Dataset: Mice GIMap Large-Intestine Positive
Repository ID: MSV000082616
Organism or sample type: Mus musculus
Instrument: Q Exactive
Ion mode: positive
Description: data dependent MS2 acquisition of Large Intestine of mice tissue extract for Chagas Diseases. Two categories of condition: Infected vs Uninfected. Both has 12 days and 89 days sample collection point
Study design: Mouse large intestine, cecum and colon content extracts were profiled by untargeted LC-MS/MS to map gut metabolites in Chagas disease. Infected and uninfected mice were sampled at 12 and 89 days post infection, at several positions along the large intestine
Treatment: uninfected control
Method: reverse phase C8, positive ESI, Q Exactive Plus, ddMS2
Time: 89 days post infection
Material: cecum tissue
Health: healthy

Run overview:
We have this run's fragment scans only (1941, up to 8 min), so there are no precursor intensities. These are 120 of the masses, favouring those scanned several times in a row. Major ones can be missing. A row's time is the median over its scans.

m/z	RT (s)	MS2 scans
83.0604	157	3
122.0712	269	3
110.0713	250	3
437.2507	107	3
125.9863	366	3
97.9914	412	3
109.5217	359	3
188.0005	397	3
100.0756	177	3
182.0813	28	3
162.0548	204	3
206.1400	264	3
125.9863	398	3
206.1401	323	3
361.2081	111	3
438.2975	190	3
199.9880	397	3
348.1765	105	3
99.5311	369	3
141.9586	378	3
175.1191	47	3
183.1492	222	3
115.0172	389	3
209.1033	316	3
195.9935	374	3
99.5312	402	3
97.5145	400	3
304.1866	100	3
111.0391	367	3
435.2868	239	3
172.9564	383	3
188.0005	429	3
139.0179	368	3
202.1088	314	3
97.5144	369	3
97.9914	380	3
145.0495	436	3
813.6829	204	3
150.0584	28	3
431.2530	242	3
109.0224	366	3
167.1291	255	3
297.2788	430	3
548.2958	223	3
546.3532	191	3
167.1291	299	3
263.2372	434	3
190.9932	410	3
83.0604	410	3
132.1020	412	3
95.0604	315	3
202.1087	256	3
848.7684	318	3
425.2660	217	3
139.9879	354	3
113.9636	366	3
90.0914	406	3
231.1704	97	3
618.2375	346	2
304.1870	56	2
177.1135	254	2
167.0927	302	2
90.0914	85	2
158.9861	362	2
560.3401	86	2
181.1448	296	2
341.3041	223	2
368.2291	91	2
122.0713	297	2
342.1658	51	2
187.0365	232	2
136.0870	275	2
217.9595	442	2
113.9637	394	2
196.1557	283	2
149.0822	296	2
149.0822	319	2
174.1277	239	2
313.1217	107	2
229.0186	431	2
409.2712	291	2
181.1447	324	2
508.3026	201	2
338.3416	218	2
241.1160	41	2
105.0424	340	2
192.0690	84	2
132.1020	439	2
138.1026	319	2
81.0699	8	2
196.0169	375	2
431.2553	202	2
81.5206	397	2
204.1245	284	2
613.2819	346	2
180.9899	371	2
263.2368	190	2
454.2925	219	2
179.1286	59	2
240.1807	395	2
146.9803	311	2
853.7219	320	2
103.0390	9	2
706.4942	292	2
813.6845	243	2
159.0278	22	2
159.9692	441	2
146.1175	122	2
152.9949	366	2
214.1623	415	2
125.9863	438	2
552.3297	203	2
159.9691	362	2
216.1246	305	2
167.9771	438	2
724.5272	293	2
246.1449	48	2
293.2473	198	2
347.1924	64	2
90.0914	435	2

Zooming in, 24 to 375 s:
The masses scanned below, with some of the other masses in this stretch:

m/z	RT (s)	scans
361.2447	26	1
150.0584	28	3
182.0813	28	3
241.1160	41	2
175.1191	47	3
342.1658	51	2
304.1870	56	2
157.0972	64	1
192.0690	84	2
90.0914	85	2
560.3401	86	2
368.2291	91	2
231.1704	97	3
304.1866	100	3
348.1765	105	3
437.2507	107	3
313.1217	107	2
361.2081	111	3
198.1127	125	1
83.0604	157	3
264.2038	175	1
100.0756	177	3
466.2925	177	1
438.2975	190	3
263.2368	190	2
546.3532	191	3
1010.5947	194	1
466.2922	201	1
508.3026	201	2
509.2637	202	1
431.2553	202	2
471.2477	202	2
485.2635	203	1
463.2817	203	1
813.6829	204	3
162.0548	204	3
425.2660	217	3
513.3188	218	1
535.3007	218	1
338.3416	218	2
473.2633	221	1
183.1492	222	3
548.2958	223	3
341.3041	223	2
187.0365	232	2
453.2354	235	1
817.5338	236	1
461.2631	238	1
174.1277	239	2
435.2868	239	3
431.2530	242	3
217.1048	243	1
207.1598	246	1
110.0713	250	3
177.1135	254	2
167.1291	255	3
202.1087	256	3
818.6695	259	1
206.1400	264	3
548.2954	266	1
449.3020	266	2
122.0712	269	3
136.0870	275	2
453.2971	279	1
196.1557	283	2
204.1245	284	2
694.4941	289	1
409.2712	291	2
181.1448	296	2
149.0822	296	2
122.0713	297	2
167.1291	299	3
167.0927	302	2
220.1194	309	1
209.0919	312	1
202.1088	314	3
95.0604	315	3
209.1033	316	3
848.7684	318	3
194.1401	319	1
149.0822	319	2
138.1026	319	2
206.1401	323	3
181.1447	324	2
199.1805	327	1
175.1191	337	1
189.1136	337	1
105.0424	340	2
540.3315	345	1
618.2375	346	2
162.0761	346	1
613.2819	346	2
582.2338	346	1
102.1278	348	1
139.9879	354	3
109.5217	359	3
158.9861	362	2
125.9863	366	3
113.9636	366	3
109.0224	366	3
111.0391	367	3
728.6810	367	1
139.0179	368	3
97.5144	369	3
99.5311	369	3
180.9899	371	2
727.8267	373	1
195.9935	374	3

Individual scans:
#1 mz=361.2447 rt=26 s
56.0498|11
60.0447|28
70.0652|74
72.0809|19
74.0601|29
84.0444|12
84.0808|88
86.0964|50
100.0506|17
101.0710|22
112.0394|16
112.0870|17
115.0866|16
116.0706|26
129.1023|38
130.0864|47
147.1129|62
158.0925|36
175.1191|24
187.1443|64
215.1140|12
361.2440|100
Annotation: [M+H]+ of C16H32N4O5; a weak lead is threonylisoleucyllysine, CCC(C)C(NC(=O)C(N)C(C)O)C(=O)NC(CCCCN)C(=O)O or something close to it. Likely class: Polypeptides.
Fragment ions: 56.0498: C3H6N+; 60.0447: C2H6NO+; 70.0652: C4H8N+; 72.0809: C4H10N+; 74.0601: C3H8NO+; 84.0444: C4H6NO+; 84.0808: C5H10N+; 86.0964: C5H12N+; 100.0506: C3H6N3O+; 101.0710: C4H9N2O+; 112.0394: C5H6NO2+; 112.0870: C5H10N3+; 115.0866: C5H11N2O+; 116.0706: C5H10NO2+; 129.1023: C6H13N2O+; 130.0864: C6H12NO2+; 147.1129: C6H15N2O2+; 158.0925: C6H12N3O2+; 175.1191: C6H15N4O2+; 187.1443: C9H19N2O2+; 215.1140: C8H15N4O3+; 361.2440: C16H33N4O5+ (precursor)
Candidates for C16H32N4O5 [M+H]+, with the chance of each: threonylisoleucyllysine, CCC(C)C(NC(=O)C(N)C(C)O)C(=O)NC(CCCCN)C(=O)O, p=10%; threonylleucyllysine, CC(C)CC(NC(=O)C(N)C(C)O)C(=O)NC(CCCCN)C(=O)O, p=9%; not listed, p=81%

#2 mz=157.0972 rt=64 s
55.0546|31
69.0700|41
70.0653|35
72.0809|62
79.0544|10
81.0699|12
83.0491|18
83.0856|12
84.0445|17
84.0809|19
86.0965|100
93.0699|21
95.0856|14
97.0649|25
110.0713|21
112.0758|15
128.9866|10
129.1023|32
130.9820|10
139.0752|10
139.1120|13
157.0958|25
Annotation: Ion C7H13N2O2+, likely [M+H]+ of C7H12N2O2; structure open.
Fragment ions: 55.0546: C4H7+; 69.0700: C5H9+ (loss of C2H4N2O2); 70.0653: C4H8N+ (loss of C3H5NO2); 72.0809: C4H10N+ (loss of C3H3NO2); 79.0544: C6H7+ (loss of CH6N2O2); 81.0699: C6H9+ (loss of CH4N2O2); 83.0491: C5H7O+ (loss of C2H6N2O); 83.0856: C6H11+ (loss of CH2N2O2); 84.0445: C4H6NO+ (loss of C3H7NO); 84.0809: C5H10N+ (loss of C2H3NO2); 86.0965: C5H12N+ (loss of C2HNO2); 97.0649: C6H9O+ (loss of CH4N2O); 112.0758: C6H10NO+ (loss of CH3NO); 129.1023: C6H13N2O+ (loss of CO); 157.0958: C7H13N2O2+ (precursor)

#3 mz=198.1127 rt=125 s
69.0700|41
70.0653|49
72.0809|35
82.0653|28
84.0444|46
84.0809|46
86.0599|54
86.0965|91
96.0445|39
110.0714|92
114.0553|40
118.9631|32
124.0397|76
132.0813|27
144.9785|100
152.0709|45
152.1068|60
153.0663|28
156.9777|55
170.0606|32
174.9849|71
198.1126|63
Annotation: Best ion formula, uncertain: C10H16NO3+.
Fragment ions: 69.0700: C5H9+; 70.0653: C4H8N+; 72.0809: C4H10N+; 82.0653: C5H8N+; 84.0444: C4H6NO+; 84.0809: C5H10N+; 86.0599: C4H8NO+; 86.0965: C5H12N+; 96.0445: C5H6NO+; 114.0553: C5H8NO2+ (loss of C5H8O); 124.0397: C6H6NO2+ (loss of C4H10O); 132.0813: C9H10N+; 152.0709: C8H10NO2+ (loss of C2H6O); 152.1068: C9H14NO+ (loss of CH2O2); 198.1126: C10H16NO3+ (precursor)

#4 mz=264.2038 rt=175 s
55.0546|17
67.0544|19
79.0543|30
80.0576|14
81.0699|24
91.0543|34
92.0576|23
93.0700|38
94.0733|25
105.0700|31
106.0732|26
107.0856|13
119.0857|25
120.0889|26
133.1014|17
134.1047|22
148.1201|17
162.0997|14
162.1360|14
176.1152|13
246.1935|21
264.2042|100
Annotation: Composition C17H27O2+; not identified further. The selected precursor is its M+1 isotope peak.

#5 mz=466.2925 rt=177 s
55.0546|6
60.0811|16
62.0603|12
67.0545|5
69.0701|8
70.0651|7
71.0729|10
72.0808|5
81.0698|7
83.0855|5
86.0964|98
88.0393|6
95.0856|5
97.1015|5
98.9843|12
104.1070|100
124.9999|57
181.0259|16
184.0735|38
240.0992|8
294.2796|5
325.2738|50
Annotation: Composition C22H45NO7P+; not identified further. Likely class: Glycerophospholipids. This scan alone may not settle the call.
Fragment ions: 55.0546: C4H7+; 60.0811: C3H10N+; 62.0603: C2H8NO+; 67.0545: C5H7+; 69.0701: C5H9+; 70.0651: C4H8N+; 72.0808: C4H10N+; 81.0698: C6H9+; 83.0855: C6H11+; 86.0964: C5H12N+; 88.0393: C3H6NO2+; 95.0856: C7H11+; 97.1015: C7H13+; 98.9843: H4O4P+; 104.1070: C5H14NO+; 124.9999: C2H6O4P+; 181.0259: C5H10O5P+; 184.0735: C5H15NO4P+; 240.0992: C8H19NO5P+; 294.2796: C19H36NO+; 325.2738: C20H37O3+

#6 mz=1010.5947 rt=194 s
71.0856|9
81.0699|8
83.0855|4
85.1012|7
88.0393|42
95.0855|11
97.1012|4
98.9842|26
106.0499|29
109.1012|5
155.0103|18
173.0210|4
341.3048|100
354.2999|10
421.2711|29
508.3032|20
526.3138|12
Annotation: Small ions: 109.1012 C8H13+, 106.0499 C3H8NO3+, 95.0855 C7H11+, 88.0393 C3H6NO2+, 85.1012 C6H13+, 81.0699 C6H9+, 71.0856 C5H11+. Formula: undetermined. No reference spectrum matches.

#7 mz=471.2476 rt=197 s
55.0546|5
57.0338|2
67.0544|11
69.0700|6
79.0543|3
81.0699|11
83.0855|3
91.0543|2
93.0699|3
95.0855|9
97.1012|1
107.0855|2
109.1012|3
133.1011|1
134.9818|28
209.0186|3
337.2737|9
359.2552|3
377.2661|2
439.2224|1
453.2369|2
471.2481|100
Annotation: [M+Na]+ of C22H41O7P; a weak lead is CCCCCC=CCC=CCCCCCCCC(=O)OCC(O)COP(=O)(O)OC or something close to it. Likely class: Glycerophospholipids.
Fragment ions: 55.0546: C4H7+; 57.0338: C3H5O+; 67.0544: C5H7+; 69.0700: C5H9+; 79.0543: C6H7+; 81.0699: C6H9+; 83.0855: C6H11+; 91.0543: C7H7+; 93.0699: C7H9+; 95.0855: C7H11+; 97.1012: C7H13+; 107.0855: C8H11+; 109.1012: C8H13+; 133.1011: C10H13+; 134.9818: CH5NaO4P+; 209.0186: C4H11NaO6P+; 337.2737: C21H37O3+; 359.2552: C21H36NaO3+; 377.2661: C21H38NaO4+ (loss of CH3O3P); 439.2224: C21H37NaO6P+ (loss of CH4O); 453.2369: C22H39NaO6P+ (loss of H2O); 471.2481: C22H41NaO7P+ (precursor)
Candidates for C22H41O7P [M+Na]+, with the chance of each: CCCCCC=CCC=CCCCCCCCC(=O)OCC(O)COP(=O)(O)OC, p=49%; CCCCCC=CCC=CCCCCCCCC(=O)OC(CO)COP(=O)(O)OC (in silico), p=4%; not listed, p=47%

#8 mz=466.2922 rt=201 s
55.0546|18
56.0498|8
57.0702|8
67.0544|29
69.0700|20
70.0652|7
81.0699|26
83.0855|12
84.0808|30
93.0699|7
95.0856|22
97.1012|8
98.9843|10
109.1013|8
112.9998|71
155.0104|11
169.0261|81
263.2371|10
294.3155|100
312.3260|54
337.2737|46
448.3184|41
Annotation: Elutes with scan 7, and the two masses fit one molecule, C22H41O7P, as [M+Na]+ there and [M+NH4]+ here. That would make the ion C22H45NO7P+.
Fragment ions: 55.0546: C4H7+; 56.0498: C3H6N+; 57.0702: C4H9+; 67.0544: C5H7+; 69.0700: C5H9+; 70.0652: C4H8N+; 81.0699: C6H9+; 83.0855: C6H11+; 84.0808: C5H10N+; 93.0699: C7H9+; 95.0856: C7H11+; 97.1012: C7H13+; 98.9843: H4O4P+; 109.1013: C8H13+; 112.9998: CH6O4P+; 155.0104: C3H8O5P+; 169.0261: C4H10O5P+; 263.2371: C18H31O+; 294.3155: C20H40N+; 312.3260: C20H42NO+; 337.2737: C21H37O3+
Candidates, with the chance of each: CCCCCC=CCC=CCCCCCCCC(=O)OCC(O)COP(=O)(O)OC as [M+NH4]+, p=12%; LPE(17:1/0:0), CCCCCCC1CC1CCCCCCCC(=O)OCC(O)COP(=O)(O)OCCN as [M+H]+, p=3%; not listed, p=85%

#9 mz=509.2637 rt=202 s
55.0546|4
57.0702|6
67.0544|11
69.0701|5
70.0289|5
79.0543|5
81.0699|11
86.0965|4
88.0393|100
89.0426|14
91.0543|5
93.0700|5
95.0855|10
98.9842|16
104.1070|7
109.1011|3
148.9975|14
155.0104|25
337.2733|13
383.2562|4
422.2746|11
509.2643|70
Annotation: Best ion formula, uncertain: C25H43NaO7P+. The call may need more than this one scan.

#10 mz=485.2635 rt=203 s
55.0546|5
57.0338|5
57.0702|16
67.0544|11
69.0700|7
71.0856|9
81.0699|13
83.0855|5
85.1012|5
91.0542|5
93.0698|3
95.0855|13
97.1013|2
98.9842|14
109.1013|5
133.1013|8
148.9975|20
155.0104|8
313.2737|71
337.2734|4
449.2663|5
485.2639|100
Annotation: Ion C23H43NaO7P+, likely [M+Na]+ of C23H43O7P; structure open.
Fragment ions: 55.0546: C4H7+; 57.0338: C3H5O+; 57.0702: C4H9+; 67.0544: C5H7+; 69.0700: C5H9+; 71.0856: C5H11+; 81.0699: C6H9+; 83.0855: C6H11+; 85.1012: C6H13+; 91.0542: C7H7+; 95.0855: C7H11+; 109.1013: C8H13+; 133.1013: C10H13+; 148.9975: C2H7NaO4P+; 313.2737: C19H37O3+; 337.2734: C21H37O3+; 449.2663: C22H42O7P+ (loss of CHNa); 485.2639: C23H43NaO7P+ (precursor)
Candidates for C23H43O7P [M+Na]+, with the chance of each: CCCCCC=CCC=CCCCCCCCC(=O)OCC(O)COP(=O)(O)OCC, p=44%; CCCCCC=CCC=CCCCCCCCC(=O)OC(CO)COP(=O)(O)OCC (in silico), p=3%; not listed, p=53%

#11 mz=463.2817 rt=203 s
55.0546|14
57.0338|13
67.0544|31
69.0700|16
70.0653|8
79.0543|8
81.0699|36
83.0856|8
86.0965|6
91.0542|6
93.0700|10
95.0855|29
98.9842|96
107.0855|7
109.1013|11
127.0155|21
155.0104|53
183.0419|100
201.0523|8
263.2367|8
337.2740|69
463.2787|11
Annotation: Comes out with scan 10, and the two masses fit one molecule, C23H43O7P, as [M+Na]+ there and [M+H]+ here. [M+H]+ of C23H43O7P; a weak lead is CCCCCC=CCC=CCCCCCCCC(=O)OCC(O)COP(=O)(O)OCC or something close to it. Likely class: Glycerophospholipids.
Fragment ions: 55.0546: C4H7+; 57.0338: C3H5O+; 67.0544: C5H7+; 69.0700: C5H9+; 79.0543: C6H7+; 81.0699: C6H9+; 83.0856: C6H11+; 91.0542: C7H7+; 93.0700: C7H9+; 95.0855: C7H11+; 98.9842: H4O4P+; 107.0855: C8H11+; 109.1013: C8H13+; 127.0155: C2H8O4P+; 155.0104: C3H8O5P+; 183.0419: C5H12O5P+; 201.0523: C5H14O6P+; 263.2367: C18H31O+; 337.2740: C21H37O3+; 463.2787: C23H44O7P+ (precursor)

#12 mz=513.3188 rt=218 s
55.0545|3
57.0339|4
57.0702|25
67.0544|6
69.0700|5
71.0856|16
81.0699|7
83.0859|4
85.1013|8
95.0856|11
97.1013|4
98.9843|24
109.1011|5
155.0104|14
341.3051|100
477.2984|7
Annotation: Probably LPG 18:0, C24H49O9P, as [M+H]+.
Fragment ions: 57.0339: C3H5O+; 57.0702: C4H9+; 67.0544: C5H7+; 69.0700: C5H9+; 71.0856: C5H11+; 81.0699: C6H9+; 85.1013: C6H13+; 95.0856: C7H11+; 97.1013: C7H13+; 98.9843: H4O4P+; 109.1011: C8H13+; 155.0104: C3H8O5P+; 341.3051: C21H41O3+; 477.2984: C24H46O7P+ (loss of 2 H2O)

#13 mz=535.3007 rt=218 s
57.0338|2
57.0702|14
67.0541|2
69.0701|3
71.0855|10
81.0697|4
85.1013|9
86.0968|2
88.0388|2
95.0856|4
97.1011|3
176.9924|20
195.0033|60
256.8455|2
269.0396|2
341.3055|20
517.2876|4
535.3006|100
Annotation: Appears at about the same time as scan 12, and together they fit one molecule, C24H49O9P, as [M+H]+ there and [M+Na]+ here. Probably LPG 18:0, C24H49O9P, as [M+Na]+.
Fragment ions: 57.0702: C4H9+; 69.0701: C5H9+; 71.0855: C5H11+; 81.0697: C6H9+; 85.1013: C6H13+; 95.0856: C7H11+; 97.1011: C7H13+; 176.9924: C3H7NaO5P+; 195.0033: C3H9NaO6P+; 341.3055: C21H41O3+; 535.3006: C24H49NaO9P+ (precursor)

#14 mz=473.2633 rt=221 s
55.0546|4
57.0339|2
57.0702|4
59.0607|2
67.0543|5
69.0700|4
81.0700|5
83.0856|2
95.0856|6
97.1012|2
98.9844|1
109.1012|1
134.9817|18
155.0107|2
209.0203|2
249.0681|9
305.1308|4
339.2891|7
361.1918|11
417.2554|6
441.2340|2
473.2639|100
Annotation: Best ion formula, uncertain: C22H43NaO7P+. This scan alone may not settle the call.
Fragment ions: 55.0546: C4H7+; 57.0339: C3H5O+; 57.0702: C4H9+; 67.0543: C5H7+; 69.0700: C5H9+; 81.0700: C6H9+; 83.0856: C6H11+; 95.0856: C7H11+; 97.1012: C7H13+; 109.1012: C8H13+; 134.9817: CH5NaO4P+; 339.2891: C21H39O3+; 473.2639: C22H43NaO7P+ (precursor)

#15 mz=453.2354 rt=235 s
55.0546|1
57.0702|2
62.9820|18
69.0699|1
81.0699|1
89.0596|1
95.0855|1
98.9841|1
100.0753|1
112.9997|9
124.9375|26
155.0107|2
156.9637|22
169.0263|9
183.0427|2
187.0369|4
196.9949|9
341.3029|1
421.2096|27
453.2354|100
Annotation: Precursor loses CH4O to 421.2096. Small ions: 81.0699 C6H9+, 57.0702 C4H9+. Formula: undetermined. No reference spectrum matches.

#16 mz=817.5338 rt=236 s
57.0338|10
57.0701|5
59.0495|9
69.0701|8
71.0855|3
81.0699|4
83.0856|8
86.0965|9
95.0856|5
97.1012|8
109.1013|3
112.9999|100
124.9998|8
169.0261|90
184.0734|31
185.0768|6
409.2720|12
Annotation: Small ions: 97.1012 C7H13+, 95.0856 C7H11+, 86.0965 C5H12N+, 83.0856 C6H11+, 69.0701 C5H9+, 59.0495 C3H7O+, 57.0338 C3H5O+. Formula: undetermined. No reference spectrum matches.

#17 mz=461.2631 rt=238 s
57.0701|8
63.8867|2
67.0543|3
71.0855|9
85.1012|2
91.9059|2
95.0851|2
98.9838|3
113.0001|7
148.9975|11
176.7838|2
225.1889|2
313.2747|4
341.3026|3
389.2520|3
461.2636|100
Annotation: Ion C21H43NaO7P+, likely [M+Na]+ of C21H43O7P; structure open. Likely class: Glycerophospholipids.
Fragment ions: 57.0701: C4H9+; 67.0543: C5H7+; 71.0855: C5H11+; 85.1012: C6H13+; 95.0851: C7H11+; 148.9975: C2H7NaO4P+; 313.2747: C19H37O3+; 461.2636: C21H43NaO7P+ (precursor)

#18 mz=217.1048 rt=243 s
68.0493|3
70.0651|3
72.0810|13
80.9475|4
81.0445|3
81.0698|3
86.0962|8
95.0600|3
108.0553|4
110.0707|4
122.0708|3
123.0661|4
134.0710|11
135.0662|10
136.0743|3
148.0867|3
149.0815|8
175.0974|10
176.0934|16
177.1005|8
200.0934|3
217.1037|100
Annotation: Small ions: 148.0867 C8H10N3+, 135.0662 C6H7N4+, 134.0710 C7H8N3+, 122.0708 C6H8N3+, 110.0707 C5H8N3+, 108.0553 C5H6N3+, 95.0600 C5H7N2+, 86.0962 C5H12N+, 81.0698 C6H9+, 81.0445 C4H5N2+, 72.0810 C4H10N+, 70.0651 C4H8N+, 68.0493 C4H6N+. Commonly read as 110.0707 (histidine immonium), 86.0962 (leucine or isoleucine immonium), 70.0651 (proline immonium), though other structures fit. Formula: undetermined. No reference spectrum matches.

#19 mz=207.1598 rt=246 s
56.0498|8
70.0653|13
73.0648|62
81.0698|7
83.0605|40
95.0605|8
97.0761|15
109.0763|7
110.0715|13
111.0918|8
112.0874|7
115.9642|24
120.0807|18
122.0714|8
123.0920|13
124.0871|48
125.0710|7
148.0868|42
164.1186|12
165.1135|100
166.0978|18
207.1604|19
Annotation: Ion C11H19N4+, likely [M+H]+ of C11H18N4; structure open.
Fragment ions: 56.0498: C3H6N+; 70.0653: C4H8N+; 81.0698: C6H9+; 83.0605: C4H7N2+; 95.0605: C5H7N2+; 97.0761: C5H9N2+; 109.0763: C6H9N2+ (loss of C5H10N2); 110.0715: C5H8N3+ (loss of C6H11N); 111.0918: C6H11N2+ (loss of C5H8N2); 112.0874: C5H10N3+ (loss of C6H9N); 120.0807: C8H10N+ (loss of C3H9N3); 122.0714: C6H8N3+ (loss of C5H11N); 123.0920: C7H11N2+ (loss of C4H8N2); 124.0871: C6H10N3+ (loss of C5H9N); 148.0868: C8H10N3+ (loss of C3H9N); 164.1186: C9H14N3+ (loss of C2H5N); 165.1135: C8H13N4+ (loss of C3H6); 207.1604: C11H19N4+ (precursor)

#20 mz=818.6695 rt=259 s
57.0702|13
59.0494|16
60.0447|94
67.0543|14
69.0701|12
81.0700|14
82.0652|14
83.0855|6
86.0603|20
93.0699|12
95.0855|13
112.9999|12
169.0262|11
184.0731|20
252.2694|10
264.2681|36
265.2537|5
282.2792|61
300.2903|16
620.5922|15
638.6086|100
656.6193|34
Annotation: Ion C46H92NO10+, likely [M+H]+ of C46H91NO10; structure open. Likely class: Sphingolipids.
Fragment ions: 57.0702: C4H9+; 59.0494: C3H7O+; 60.0447: C2H6NO+; 67.0543: C5H7+; 69.0701: C5H9+; 81.0700: C6H9+; 82.0652: C5H8N+; 83.0855: C6H11+; 86.0603: C4H8NO+; 93.0699: C7H9+; 95.0855: C7H11+; 252.2694: C17H34N+; 264.2681: C18H34N+; 265.2537: C18H33O+; 282.2792: C18H36NO+; 300.2903: C18H38NO2+; 638.6086: C40H80NO4+; 656.6193: C40H82NO5+

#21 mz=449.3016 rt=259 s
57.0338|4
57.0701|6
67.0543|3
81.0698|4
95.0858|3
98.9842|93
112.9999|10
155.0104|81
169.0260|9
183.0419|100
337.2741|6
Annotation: Best ion formula, uncertain: C23H46O6P+. This scan alone may not settle the call.
Fragment ions: 57.0701: C4H9+; 98.9842: H4O4P+; 112.9999: CH6O4P+; 155.0104: C3H8O5P+; 169.0260: C4H10O5P+; 183.0419: C5H12O5P+; 337.2741: C21H37O3+

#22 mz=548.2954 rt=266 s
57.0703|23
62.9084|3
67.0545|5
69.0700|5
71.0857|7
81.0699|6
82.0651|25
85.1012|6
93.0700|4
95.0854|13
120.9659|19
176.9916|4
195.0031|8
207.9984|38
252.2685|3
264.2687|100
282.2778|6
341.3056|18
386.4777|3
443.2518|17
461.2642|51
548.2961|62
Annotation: Probably LPS 18:0, C24H48NO9P, as [M+Na]+.
Fragment ions: 57.0703: C4H9+; 67.0545: C5H7+; 69.0700: C5H9+; 71.0857: C5H11+; 81.0699: C6H9+; 82.0651: C5H8N+; 85.1012: C6H13+; 93.0700: C7H9+; 95.0854: C7H11+; 176.9916: C3H7NaO5P+; 195.0031: C3H9NaO6P+; 207.9984: C3H8NNaO6P+; 264.2687: C18H34N+; 341.3056: C21H41O3+; 461.2642: C21H43NaO7P+ (loss of C3H5NO2); 548.2961: C24H48NNaO9P+ (precursor)

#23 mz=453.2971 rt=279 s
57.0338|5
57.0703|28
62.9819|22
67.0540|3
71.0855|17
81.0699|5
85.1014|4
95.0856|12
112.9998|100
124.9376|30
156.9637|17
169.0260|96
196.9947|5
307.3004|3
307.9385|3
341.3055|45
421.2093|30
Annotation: [M+H]+ of C22H45O7P; a weak lead is CCCCCCCCCCCCCCCCCC(=O)OCC(O)COP(=O)(O)OC or something close to it. Likely class: Glycerophospholipids.
Fragment ions: 57.0338: C3H5O+; 57.0703: C4H9+; 71.0855: C5H11+; 81.0699: C6H9+; 85.1014: C6H13+; 95.0856: C7H11+; 112.9998: CH6O4P+; 169.0260: C4H10O5P+; 341.3055: C21H41O3+

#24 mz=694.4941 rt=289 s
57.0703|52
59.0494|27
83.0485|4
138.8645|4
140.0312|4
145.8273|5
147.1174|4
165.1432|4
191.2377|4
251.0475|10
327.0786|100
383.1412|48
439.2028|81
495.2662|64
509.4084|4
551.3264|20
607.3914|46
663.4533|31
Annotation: Precursor loses CH5N to 663.4533. Small ions: 59.0494 C3H7O+, 57.0703 C4H9+. Formula: undetermined. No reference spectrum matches.

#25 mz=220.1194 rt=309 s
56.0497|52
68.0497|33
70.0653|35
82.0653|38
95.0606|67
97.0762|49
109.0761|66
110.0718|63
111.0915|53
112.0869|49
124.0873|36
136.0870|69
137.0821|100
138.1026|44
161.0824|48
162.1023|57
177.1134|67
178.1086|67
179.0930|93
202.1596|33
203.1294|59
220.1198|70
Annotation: Best ion formula, uncertain: C10H14N5O+.
Fragment ions: 56.0497: C3H6N+; 68.0497: C4H6N+; 70.0653: C4H8N+; 82.0653: C5H8N+; 95.0606: C5H7N2+; 97.0762: C5H9N2+; 109.0761: C6H9N2+; 110.0718: C5H8N3+; 111.0915: C6H11N2+; 112.0869: C5H10N3+; 124.0873: C6H10N3+ (loss of C4H4N2O); 136.0870: C7H10N3+ (loss of C3H4N2O); 137.0821: C6H9N4+ (loss of C4H5NO); 138.1026: C7H12N3+ (loss of C3H2N2O); 161.0824: C8H9N4+ (loss of C2H5NO); 162.1023: C9H12N3+ (loss of CH2N2O); 178.1086: C8H12N5+ (loss of C2H2O); 179.0930: C8H11N4O+ (loss of C2H3N); 220.1198: C10H14N5O+ (precursor)

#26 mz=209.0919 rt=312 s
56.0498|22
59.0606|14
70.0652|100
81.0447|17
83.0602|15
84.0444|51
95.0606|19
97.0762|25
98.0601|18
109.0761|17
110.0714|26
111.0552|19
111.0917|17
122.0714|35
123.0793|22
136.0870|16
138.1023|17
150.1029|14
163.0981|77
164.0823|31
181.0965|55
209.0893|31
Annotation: Best ion formula, uncertain: C10H13N2O3+.
Fragment ions: 56.0498: C3H6N+; 59.0606: C2H7N2+; 70.0652: C4H8N+; 81.0447: C4H5N2+; 83.0602: C4H7N2+; 84.0444: C4H6NO+; 95.0606: C5H7N2+; 97.0762: C5H9N2+; 98.0601: C5H8NO+; 109.0761: C6H9N2+; 111.0552: C5H7N2O+ (loss of C5H6O2); 111.0917: C6H11N2+ (loss of C4H2O3); 181.0965: C9H13N2O2+ (loss of CO)

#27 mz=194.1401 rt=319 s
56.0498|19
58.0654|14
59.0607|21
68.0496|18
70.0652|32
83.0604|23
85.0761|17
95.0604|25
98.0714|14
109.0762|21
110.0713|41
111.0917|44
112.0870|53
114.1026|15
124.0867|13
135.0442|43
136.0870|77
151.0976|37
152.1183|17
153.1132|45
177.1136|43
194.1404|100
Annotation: Best ion formula, uncertain: C9H16N5+.
Fragment ions: 56.0498: C3H6N+; 58.0654: C3H8N+; 59.0607: C2H7N2+; 68.0496: C4H6N+; 70.0652: C4H8N+; 83.0604: C4H7N2+; 85.0761: C4H9N2+; 95.0604: C5H7N2+ (loss of C4H9N3); 98.0714: C4H8N3+ (loss of C5H8N2); 109.0762: C6H9N2+ (loss of C3H7N3); 110.0713: C5H8N3+ (loss of C4H8N2); 111.0917: C6H11N2+ (loss of C3H5N3); 112.0870: C5H10N3+ (loss of C4H6N2); 114.1026: C5H12N3+ (loss of C4H4N2); 124.0867: C6H10N3+ (loss of C3H6N2); 136.0870: C7H10N3+ (loss of C2H6N2); 151.0976: C7H11N4+ (loss of C2H5N); 152.1183: C8H14N3+ (loss of CH2N2); 153.1132: C7H13N4+ (loss of C2H3N); 194.1404: C9H16N5+ (precursor)

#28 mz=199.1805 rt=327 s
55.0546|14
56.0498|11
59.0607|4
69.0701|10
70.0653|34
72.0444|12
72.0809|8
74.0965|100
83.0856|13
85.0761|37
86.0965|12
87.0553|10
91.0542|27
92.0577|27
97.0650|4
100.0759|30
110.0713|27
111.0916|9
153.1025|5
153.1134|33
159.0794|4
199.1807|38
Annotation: Best ion formula, uncertain: C11H23N2O+.
Fragment ions: 55.0546: C4H7+; 56.0498: C3H6N+; 69.0701: C5H9+; 70.0653: C4H8N+; 72.0444: C3H6NO+; 72.0809: C4H10N+; 74.0965: C4H12N+; 83.0856: C6H11+; 85.0761: C4H9N2+; 86.0965: C5H12N+; 87.0553: C3H7N2O+; 91.0542: C7H7+; 97.0650: C6H9O+; 100.0759: C5H10NO+ (loss of C6H13N); 111.0916: C6H11N2+ (loss of C5H12O); 199.1807: C11H23N2O+ (precursor)

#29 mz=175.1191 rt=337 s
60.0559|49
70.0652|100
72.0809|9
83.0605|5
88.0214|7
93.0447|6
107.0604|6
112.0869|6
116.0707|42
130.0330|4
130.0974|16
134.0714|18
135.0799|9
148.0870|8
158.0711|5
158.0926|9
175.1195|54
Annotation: Ion C6H15N4O2+, likely [M+H]+ of C6H14N4O2; structure open. Likely class: Carboxylic acids and derivatives.
Fragment ions: 70.0652: C4H8N+; 72.0809: C4H10N+; 83.0605: C4H7N2+ (loss of C2H8N2O2); 93.0447: C5H5N2+; 112.0869: C5H10N3+ (loss of CH5NO2); 116.0707: C5H10NO2+ (loss of CH5N3); 130.0974: C5H12N3O+ (loss of CH3NO); 158.0926: C6H12N3O2+ (loss of NH3); 175.1195: C6H15N4O2+ (precursor)
Candidates for C6H14N4O2 [M+H]+, with the chance of each: Arginine, NC(N)=NCCCC(N)C(=O)O, p=40%; not listed, p=60%

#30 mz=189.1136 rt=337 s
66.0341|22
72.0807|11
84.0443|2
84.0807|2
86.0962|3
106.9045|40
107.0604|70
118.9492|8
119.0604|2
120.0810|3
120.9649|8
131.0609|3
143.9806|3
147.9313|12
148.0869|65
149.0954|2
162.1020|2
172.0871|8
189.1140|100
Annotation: Composition C10H13N4+; not identified further.
Fragment ions: 66.0341: C4H4N+; 72.0807: C4H10N+; 107.0604: C6H7N2+ (loss of C4H6N2); 120.0810: C8H10N+ (loss of C2H3N3); 131.0609: C8H7N2+ (loss of C2H6N2); 148.0869: C8H10N3+ (loss of C2H3N); 172.0871: C10H10N3+ (loss of NH3); 189.1140: C10H13N4+ (precursor)

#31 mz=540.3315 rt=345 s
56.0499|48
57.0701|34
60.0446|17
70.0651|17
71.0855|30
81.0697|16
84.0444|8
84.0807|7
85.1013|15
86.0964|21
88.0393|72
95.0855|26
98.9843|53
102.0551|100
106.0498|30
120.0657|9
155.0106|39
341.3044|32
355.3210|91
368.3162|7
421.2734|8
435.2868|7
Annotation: Probably LPS 19:0, C25H50NO9P, as [M+H]+.
Fragment ions: 56.0499: C3H6N+; 57.0701: C4H9+; 60.0446: C2H6NO+; 70.0651: C4H8N+; 71.0855: C5H11+; 81.0697: C6H9+; 84.0444: C4H6NO+; 84.0807: C5H10N+; 85.1013: C6H13+; 86.0964: C5H12N+; 88.0393: C3H6NO2+; 95.0855: C7H11+; 98.9843: H4O4P+; 102.0551: C4H8NO2+; 106.0498: C3H8NO3+; 120.0657: C4H10NO3+; 155.0106: C3H8O5P+; 341.3044: C21H41O3+; 355.3210: C22H43O3+; 368.3162: C22H42NO3+; 435.2868: C22H44O6P+

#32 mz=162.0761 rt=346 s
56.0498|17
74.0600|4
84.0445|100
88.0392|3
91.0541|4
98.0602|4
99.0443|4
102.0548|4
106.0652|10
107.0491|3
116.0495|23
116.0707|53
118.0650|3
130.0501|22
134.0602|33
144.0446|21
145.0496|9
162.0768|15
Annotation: [M+H]+ of C6H11NO4; best candidate, uncertain: Glutamic acid gamma methyl ester, COC(=O)CCC(N)C(=O)O. Likely class: Carboxylic acids and derivatives.
Fragment ions: 56.0498: C3H6N+; 84.0445: C4H6NO+ (loss of C2H6O3); 116.0707: C5H10NO2+ (loss of CH2O2); 130.0501: C5H8NO3+ (loss of CH4O); 162.0768: C6H12NO4+ (precursor)
Candidates for C6H11NO4 [M+H]+, with the chance of each: Glutamic acid gamma methyl ester, COC(=O)CCC(N)C(=O)O, p=65%; not listed, p=35%

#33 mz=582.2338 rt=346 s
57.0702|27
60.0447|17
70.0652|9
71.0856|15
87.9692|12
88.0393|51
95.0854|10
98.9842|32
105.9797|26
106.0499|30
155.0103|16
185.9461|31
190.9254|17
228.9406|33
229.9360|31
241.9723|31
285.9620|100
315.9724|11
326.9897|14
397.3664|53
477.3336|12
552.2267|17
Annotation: Small ions: 106.0499 C3H8NO3+, 95.0854 C7H11+, 88.0393 C3H6NO2+, 71.0856 C5H11+, 70.0652 C4H8N+, 60.0447 C2H6NO+, 57.0702 C4H9+. Formula: undetermined. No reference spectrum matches.

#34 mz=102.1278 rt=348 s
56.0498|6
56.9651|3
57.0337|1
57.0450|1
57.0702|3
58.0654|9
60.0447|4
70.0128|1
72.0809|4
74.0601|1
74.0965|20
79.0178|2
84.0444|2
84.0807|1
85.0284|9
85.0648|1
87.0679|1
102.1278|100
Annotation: Ion C6H16N+, likely [M+H]+ of C6H15N; structure open.
Fragment ions: 57.0702: C4H9+ (loss of C2H7N); 58.0654: C3H8N+ (loss of C3H8); 72.0809: C4H10N+ (loss of C2H6); 74.0965: C4H12N+ (loss of C2H4); 102.1278: C6H16N+ (precursor)
Candidates for C6H15N [M+H]+, with the chance of each: Triethylamine, CCN(CC)CC, p=32%; hexylamine, CCCCCCN, p=5%; N,N-dimethylbutylamine, CCCCN(C)C, p=3%; not listed, p=60%

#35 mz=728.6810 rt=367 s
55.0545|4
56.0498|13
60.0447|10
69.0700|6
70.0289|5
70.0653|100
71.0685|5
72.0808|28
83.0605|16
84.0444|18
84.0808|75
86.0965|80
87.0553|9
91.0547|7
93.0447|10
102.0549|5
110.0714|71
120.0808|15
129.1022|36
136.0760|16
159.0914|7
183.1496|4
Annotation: Small ions: 159.0914 C10H11N2+, 136.0760 C8H10NO+, 129.1022 C6H13N2O+, 120.0808 C8H10N+, 110.0714 C5H8N3+, 102.0549 C4H8NO2+, 93.0447 C5H5N2+, 91.0547 C7H7+, 87.0553 C3H7N2O+, 86.0965 C5H12N+, 84.0808 C5H10N+, 84.0444 C4H6NO+, 83.0605 C4H7N2+, 72.0808 C4H10N+, 70.0653 C4H8N+, 70.0289 C3H4NO+, 69.0700 C5H9+, 60.0447 C2H6NO+, 56.0498 C3H6N+. Commonly read as 136.0760 (tyrosine immonium), 110.0714 (histidine immonium), 86.0965 (leucine or isoleucine immonium), though other structures fit. Formula: undetermined. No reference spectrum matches.

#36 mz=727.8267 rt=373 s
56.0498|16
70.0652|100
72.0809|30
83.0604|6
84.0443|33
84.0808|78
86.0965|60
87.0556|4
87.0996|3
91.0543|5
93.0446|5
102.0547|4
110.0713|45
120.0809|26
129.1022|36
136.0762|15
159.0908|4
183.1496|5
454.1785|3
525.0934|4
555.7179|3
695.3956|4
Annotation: Small ions: 136.0762 C8H10NO+, 129.1022 C6H13N2O+, 120.0809 C8H10N+, 110.0713 C5H8N3+, 91.0543 C7H7+, 86.0965 C5H12N+, 84.0808 C5H10N+, 84.0443 C4H6NO+, 83.0604 C4H7N2+, 72.0809 C4H10N+, 70.0652 C4H8N+, 56.0498 C3H6N+. Commonly read as 120.0809 (phenylalanine immonium), 110.0713 (histidine immonium), 86.0965 (leucine or isoleucine immonium), though other structures fit. Formula: undetermined. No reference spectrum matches.

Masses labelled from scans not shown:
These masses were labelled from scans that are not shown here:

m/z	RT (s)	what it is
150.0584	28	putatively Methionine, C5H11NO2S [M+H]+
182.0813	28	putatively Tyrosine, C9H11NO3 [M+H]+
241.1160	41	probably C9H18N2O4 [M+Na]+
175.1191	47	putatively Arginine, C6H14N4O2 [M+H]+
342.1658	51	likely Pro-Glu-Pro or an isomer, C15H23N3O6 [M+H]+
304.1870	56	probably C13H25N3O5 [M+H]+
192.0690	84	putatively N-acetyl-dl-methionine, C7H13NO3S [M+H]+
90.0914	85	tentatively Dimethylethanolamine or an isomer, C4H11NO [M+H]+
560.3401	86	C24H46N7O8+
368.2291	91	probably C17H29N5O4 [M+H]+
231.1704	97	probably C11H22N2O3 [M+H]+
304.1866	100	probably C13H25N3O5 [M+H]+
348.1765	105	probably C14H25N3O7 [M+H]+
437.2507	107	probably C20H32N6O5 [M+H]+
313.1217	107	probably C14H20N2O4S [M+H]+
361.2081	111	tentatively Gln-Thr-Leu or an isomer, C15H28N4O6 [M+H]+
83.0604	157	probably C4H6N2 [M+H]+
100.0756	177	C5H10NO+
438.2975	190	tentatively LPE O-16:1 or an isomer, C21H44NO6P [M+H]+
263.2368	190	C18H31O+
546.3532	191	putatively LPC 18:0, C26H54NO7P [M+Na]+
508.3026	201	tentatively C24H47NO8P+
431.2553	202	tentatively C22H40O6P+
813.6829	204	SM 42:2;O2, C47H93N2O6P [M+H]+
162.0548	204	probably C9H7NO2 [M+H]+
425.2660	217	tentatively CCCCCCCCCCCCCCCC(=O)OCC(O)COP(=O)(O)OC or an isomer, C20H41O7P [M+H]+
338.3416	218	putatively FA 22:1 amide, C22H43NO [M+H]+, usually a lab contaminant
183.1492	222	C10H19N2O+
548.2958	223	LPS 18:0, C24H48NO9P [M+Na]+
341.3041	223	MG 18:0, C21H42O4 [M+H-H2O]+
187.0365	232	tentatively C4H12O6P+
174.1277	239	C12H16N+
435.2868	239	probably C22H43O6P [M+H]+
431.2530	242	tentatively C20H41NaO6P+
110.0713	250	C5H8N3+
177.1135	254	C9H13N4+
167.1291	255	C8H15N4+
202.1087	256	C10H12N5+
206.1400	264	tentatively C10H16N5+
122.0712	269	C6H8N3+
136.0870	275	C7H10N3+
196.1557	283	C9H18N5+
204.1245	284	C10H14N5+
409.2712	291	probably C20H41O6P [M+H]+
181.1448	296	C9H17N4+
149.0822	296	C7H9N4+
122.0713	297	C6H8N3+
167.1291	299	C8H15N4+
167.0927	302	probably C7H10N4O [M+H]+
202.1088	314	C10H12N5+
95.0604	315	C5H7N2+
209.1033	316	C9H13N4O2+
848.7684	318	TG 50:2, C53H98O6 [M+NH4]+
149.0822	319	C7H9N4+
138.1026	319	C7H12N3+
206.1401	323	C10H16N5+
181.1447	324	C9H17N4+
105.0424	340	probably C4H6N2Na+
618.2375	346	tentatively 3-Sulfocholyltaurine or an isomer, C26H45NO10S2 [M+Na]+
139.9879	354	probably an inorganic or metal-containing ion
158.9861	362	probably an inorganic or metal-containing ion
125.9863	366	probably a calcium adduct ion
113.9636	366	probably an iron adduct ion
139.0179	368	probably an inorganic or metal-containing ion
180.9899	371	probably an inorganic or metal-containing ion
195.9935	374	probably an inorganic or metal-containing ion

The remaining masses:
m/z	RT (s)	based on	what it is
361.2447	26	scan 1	tentatively threonylisoleucyllysine or an isomer, C16H32N4O5 [M+H]+
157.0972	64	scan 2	probably C7H12N2O2 [M+H]+
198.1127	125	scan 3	tentatively C10H16NO3+
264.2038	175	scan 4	perhaps an isotope peak of C17H27O2+
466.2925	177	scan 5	probably C22H45NO7P+
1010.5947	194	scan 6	unassigned
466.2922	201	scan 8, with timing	probably [M+NH4]+ of the molecule that gives 471.2477 (tentatively CCCCCC=CCC=CCCCCCCCC(=O)OCC(O)COP(=O)(O)OC or an isomer)
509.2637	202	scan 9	tentatively C25H43NaO7P+
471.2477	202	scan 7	tentatively CCCCCC=CCC=CCCCCCCCC(=O)OCC(O)COP(=O)(O)OC or an isomer, C22H41O7P [M+Na]+
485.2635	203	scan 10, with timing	probably [M+Na]+ of the molecule that gives 463.2817 (tentatively CCCCCC=CCC=CCCCCCCCC(=O)OCC(O)COP(=O)(O)OCC or an isomer)
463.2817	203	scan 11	tentatively CCCCCC=CCC=CCCCCCCCC(=O)OCC(O)COP(=O)(O)OCC or an isomer, C23H43O7P [M+H]+
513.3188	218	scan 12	likely LPG 18:0, C24H49O9P [M+H]+
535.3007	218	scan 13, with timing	probably [M+Na]+ of the molecule that gives 513.3188 (likely LPG 18:0)
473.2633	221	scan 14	tentatively C22H43NaO7P+
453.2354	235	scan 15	unassigned
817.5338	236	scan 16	unassigned
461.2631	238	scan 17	probably C21H43O7P [M+Na]+
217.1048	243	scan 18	unassigned
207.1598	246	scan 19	probably C11H18N4 [M+H]+
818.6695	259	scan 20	probably C46H91NO10 [M+H]+
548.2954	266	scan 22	likely LPS 18:0, C24H48NO9P [M+Na]+
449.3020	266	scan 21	tentatively C23H46O6P+
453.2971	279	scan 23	tentatively CCCCCCCCCCCCCCCCCC(=O)OCC(O)COP(=O)(O)OC or an isomer, C22H45O7P [M+H]+
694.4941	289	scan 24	unassigned
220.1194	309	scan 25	tentatively C10H14N5O+
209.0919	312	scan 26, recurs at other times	tentatively C10H13N2O3+ (perhaps background, or a peak's tail)
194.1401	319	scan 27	tentatively C9H16N5+
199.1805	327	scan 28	tentatively C11H23N2O+
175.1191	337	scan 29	probably C6H14N4O2 [M+H]+
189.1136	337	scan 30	C10H13N4+
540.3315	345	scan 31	likely LPS 19:0, C25H50NO9P [M+H]+
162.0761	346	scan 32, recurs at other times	tentatively Glutamic acid gamma methyl ester, C6H11NO4 [M+H]+ (perhaps background, or a peak's tail)
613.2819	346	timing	probably [M+NH4]+ of the molecule that gives 618.2375 (tentatively 3-Sulfocholyltaurine or an isomer)
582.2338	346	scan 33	unassigned
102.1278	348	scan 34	probably C6H15N [M+H]+
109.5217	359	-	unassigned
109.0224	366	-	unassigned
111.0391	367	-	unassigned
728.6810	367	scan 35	unassigned
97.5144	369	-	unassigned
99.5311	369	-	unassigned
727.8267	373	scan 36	unassigned

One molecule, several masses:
- At 202 s, 2 masses probably come from one molecule, tentatively CCCCCC=CCC=CCCCCCCCC(=O)OCC(O)COP(=O)(O)OC or an isomer (C22H41O7P): 471.2477 [M+Na]+ and 466.2922 [M+NH4]+.
- At 203 s, 2 masses probably come from one molecule, tentatively CCCCCC=CCC=CCCCCCCCC(=O)OCC(O)COP(=O)(O)OCC or an isomer (C23H43O7P): 463.2817 [M+H]+ and 485.2635 [M+Na]+.
- At 218 s, 2 masses probably come from one molecule, likely LPG 18:0 (C24H49O9P): 513.3188 [M+H]+ and 535.3007 [M+Na]+.
- At 346 s, 2 masses probably come from one molecule, tentatively 3-Sulfocholyltaurine or an isomer (C26H45NO10S2): 618.2375 [M+Na]+ and 613.2819 [M+NH4]+.